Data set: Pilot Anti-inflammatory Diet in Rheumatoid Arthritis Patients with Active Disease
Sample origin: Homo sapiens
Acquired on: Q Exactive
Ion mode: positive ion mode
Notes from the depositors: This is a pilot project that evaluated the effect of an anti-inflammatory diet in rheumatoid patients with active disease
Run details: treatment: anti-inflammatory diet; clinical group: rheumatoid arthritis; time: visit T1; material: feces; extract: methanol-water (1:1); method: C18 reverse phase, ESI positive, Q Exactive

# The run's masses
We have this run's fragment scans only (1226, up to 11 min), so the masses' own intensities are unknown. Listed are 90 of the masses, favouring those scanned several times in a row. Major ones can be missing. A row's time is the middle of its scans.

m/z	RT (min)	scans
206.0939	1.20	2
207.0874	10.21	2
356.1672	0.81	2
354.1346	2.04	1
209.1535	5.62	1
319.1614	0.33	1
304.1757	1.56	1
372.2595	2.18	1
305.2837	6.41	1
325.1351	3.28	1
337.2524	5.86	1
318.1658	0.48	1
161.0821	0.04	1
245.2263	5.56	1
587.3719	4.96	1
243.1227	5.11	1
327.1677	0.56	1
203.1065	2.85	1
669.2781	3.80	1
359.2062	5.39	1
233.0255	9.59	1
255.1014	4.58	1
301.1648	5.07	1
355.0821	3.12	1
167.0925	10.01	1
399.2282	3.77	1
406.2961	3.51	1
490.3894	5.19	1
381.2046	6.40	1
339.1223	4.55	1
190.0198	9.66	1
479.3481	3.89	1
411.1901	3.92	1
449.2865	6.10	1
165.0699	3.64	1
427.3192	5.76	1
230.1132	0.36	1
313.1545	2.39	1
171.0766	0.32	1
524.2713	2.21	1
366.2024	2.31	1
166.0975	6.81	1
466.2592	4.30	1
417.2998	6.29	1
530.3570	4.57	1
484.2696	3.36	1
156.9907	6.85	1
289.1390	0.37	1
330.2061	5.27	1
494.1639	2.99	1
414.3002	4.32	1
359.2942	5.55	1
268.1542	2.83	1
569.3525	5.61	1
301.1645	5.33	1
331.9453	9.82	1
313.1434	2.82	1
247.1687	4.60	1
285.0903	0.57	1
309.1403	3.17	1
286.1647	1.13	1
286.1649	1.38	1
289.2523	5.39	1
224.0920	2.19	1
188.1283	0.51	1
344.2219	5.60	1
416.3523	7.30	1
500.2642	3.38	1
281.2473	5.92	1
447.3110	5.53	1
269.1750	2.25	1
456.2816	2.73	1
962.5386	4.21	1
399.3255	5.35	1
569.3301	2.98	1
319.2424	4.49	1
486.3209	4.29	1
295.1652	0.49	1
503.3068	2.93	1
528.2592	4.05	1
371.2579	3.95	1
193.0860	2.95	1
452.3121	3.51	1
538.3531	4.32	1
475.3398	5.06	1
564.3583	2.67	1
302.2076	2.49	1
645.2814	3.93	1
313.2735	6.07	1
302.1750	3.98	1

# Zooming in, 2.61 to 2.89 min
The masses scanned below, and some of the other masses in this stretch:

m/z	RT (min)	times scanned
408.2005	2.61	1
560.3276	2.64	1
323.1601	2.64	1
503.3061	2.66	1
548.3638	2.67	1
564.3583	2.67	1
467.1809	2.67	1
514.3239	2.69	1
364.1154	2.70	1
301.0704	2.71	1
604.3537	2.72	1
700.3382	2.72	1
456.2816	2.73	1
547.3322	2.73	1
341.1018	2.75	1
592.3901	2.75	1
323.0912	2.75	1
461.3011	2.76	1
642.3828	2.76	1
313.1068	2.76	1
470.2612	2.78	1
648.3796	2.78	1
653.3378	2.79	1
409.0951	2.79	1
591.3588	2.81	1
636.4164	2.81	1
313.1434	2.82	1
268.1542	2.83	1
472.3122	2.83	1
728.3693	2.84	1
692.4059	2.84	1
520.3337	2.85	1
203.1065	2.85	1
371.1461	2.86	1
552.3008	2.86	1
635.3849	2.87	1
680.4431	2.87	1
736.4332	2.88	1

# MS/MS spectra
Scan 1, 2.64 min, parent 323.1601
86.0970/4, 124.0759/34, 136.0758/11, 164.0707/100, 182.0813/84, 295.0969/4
Ion formula probably C16H23N2O5+. (p = 0.51)

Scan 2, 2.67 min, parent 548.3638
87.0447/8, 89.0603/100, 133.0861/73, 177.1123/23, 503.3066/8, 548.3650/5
Likely formula C24H50O12 ([M+NH4]+, ion C24H54NO12+). (p = 0.95). Likely class: Organooxygen compounds.
Candidates for C24H50O12 [M+NH4]+, with the chance of each:
- 13% CCOCCOCCOCCOCCOCCOCCOCCOCCOCCOCCOCCO (in silico)
- 87% none of these

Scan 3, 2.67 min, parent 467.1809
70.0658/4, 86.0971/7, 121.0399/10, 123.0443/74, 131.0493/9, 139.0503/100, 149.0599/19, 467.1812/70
By mass alone: 139.0503 C6H7N2O2+, 123.0443 C7H7O2+, 86.0971 C5H12N+. Ranked ion formulas (unconfirmed): C25H27N2O7+, score 0.81. If right, neutral C25H26N2O7, [M+H]+. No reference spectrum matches.

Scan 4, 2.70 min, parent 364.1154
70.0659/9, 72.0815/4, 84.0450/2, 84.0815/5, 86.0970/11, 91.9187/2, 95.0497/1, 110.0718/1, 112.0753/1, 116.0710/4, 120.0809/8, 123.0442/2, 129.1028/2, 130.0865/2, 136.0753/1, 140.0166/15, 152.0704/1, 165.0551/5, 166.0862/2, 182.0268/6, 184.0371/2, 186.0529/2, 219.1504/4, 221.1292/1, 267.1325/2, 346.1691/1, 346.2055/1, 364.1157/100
Ion formula probably C19H19NNaO5+. Another ion of the same compound would help confirm this. (p = 0.71)

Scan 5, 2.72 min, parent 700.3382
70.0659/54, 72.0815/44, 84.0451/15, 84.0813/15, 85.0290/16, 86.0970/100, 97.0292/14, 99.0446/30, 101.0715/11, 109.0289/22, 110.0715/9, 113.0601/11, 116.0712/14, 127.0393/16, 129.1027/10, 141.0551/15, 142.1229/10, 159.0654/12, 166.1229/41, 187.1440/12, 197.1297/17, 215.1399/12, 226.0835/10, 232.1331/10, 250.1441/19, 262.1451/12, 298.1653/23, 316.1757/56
By mass alone: 166.1229 C10H16NO+, 127.0393 C6H7O3+, 109.0289 C6H5O2+, 99.0446 C5H7O2+, 86.0970 C5H12N+. No confident formula. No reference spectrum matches.

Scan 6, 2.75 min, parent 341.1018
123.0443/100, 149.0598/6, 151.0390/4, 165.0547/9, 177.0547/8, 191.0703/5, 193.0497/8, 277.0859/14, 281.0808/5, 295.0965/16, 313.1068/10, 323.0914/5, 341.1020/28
Ion formula C19H17O6+; adduct and structure open. (p = 0.99)

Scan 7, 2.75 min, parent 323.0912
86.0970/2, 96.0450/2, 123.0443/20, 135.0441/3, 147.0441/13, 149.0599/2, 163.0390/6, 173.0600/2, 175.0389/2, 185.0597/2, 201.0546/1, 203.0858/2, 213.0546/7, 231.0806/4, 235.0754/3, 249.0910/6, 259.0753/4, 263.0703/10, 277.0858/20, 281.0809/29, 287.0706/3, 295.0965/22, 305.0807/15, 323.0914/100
Ion formula C19H15O5+; adduct and structure open. (p = 0.99)

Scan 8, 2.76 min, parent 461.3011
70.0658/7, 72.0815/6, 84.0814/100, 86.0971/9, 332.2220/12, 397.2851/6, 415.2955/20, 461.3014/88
Formula C26H40N2O5 ([M+H]+), rings plus double bonds: 8. No structure assigned.

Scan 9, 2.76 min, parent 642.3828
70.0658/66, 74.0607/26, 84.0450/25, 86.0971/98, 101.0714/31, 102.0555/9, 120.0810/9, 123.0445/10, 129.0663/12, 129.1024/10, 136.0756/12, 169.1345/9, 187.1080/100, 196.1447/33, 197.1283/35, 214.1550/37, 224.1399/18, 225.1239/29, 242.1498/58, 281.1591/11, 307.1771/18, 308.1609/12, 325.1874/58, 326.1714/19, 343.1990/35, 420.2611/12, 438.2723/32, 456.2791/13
Likely formula C29H51N7O9 ([M+H]+, ion C29H52N7O9+). (p = 0.98) Likely class: Carboxylic acids and derivatives.

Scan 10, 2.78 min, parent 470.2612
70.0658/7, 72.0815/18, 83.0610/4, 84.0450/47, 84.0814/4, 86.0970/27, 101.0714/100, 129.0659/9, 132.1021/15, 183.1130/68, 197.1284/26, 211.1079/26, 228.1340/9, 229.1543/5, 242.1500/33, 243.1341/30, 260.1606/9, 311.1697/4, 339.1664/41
Likely formula C21H35N5O7 ([M+H]+, ion C21H36N5O7+). (p = 0.96) Likely class: Polypeptides.

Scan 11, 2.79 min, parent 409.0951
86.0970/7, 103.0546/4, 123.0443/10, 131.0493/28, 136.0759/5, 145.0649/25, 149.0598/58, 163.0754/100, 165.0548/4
Ion formula C19H21O8S+; adduct and structure open. (p = 0.95) Likely class: Diarylheptanoids.

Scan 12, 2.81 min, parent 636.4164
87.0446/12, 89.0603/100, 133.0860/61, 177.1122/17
Likely formula C28H58O14 ([M+NH4]+, ion C28H62NO14+). (p = 0.94). Likely class: Organooxygen compounds.
Candidates for C28H58O14 [M+NH4]+, with the chance of each:
- 19% CCOCCOCCOCCOCCOCCOCCOCCOCCOCCOCCOCCOCCOCCO
- 13% OCCOCCOCCOCCOCCOCCOCCCCOCCOCCOCCOCCOCCOCCO (in silico)
- 68% none of these

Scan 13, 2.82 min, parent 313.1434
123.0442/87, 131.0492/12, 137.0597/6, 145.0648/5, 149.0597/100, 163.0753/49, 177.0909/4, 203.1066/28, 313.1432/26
Ion formula C19H21O4+; adduct and structure open. (p = 1.00)

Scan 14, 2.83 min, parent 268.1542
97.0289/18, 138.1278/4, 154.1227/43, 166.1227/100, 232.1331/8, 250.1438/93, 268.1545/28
Likely formula C14H21NO4 ([M+H]+, ion C14H22NO4+). (p = 0.97)

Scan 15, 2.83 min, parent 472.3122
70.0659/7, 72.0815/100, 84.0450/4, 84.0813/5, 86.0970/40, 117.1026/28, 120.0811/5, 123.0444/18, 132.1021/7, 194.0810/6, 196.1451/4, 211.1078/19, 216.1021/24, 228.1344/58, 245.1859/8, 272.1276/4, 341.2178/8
Likely formula C22H41N5O6 ([M+H]+, ion C22H42N5O6+). (p = 0.99)

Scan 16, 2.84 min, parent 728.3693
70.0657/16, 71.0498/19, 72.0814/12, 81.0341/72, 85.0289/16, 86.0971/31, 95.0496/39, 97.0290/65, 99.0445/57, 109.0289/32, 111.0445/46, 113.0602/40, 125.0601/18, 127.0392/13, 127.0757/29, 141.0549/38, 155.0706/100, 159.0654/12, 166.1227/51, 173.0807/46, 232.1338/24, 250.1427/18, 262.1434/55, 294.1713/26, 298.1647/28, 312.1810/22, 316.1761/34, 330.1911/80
By mass alone: 166.1227 C10H16NO+, 155.0706 C8H11O3+, 99.0445 C5H7O2+, 97.0290 C5H5O2+, 81.0341 C5H5O+. Ranked ion formulas (unconfirmed): C32H58NO17+, score 0.84. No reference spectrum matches.

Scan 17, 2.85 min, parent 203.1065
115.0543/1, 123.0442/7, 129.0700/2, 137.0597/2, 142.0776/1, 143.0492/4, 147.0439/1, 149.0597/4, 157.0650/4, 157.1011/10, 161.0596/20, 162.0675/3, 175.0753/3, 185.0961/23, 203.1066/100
Ion formula C13H15O2+; adduct and structure open. (p = 0.99)

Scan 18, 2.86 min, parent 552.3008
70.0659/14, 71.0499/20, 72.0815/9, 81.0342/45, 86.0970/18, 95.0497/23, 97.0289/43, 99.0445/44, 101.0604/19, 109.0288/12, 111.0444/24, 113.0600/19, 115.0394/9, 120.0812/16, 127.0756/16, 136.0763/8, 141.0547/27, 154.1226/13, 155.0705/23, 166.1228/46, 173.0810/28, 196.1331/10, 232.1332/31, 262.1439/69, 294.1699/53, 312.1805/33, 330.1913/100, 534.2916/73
Ion formula probably C25H46NO12+. (p = 0.80)

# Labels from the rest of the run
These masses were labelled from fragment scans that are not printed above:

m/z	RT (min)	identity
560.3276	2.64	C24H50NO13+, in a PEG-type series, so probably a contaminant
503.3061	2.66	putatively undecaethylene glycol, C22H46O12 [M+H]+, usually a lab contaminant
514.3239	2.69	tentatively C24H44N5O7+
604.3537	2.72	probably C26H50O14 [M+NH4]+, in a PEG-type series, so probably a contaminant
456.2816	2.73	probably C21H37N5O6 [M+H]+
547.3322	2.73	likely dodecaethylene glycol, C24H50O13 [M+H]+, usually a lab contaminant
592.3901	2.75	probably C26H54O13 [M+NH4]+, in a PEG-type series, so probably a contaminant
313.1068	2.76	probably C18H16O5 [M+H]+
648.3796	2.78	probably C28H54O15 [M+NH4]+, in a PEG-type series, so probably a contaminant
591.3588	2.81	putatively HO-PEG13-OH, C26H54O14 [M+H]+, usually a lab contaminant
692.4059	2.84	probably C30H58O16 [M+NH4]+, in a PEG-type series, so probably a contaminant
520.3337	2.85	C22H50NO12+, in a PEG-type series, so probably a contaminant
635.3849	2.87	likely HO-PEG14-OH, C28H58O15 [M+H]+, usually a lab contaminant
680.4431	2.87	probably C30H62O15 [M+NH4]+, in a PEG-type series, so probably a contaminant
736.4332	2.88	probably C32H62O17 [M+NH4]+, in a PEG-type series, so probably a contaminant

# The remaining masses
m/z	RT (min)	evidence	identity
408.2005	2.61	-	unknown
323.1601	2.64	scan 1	tentatively C16H23N2O5+
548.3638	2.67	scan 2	probably C24H50O12 [M+NH4]+, in a PEG-type series, so probably a contaminant
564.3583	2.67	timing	probably [M+NH4]+ of the molecule that gives 547.3322 (likely dodecaethylene glycol), usually a lab contaminant
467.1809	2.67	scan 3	unknown
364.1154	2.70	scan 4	tentatively C19H19NNaO5+
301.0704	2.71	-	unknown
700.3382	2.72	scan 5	unknown
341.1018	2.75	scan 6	C19H17O6+
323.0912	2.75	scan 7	C19H15O5+
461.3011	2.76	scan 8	probably C26H40N2O5 [M+H]+
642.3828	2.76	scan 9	probably C29H51N7O9 [M+H]+
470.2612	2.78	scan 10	probably C21H35N5O7 [M+H]+
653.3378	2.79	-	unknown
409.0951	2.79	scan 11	C19H21O8S+
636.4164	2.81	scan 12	probably C28H58O14 [M+NH4]+, in a PEG-type series, so probably a contaminant
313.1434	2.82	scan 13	C19H21O4+
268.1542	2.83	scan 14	probably C14H21NO4 [M+H]+
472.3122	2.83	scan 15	probably C22H41N5O6 [M+H]+
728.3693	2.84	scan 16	unknown
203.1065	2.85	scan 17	C13H15O2+
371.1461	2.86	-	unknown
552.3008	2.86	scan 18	tentatively C25H46NO12+

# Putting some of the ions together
- At 2.73 min, 2 masses probably come from one molecule, likely dodecaethylene glycol (C24H50O13), usually a lab contaminant: 547.3322 [M+H]+ and 564.3583 [M+NH4]+.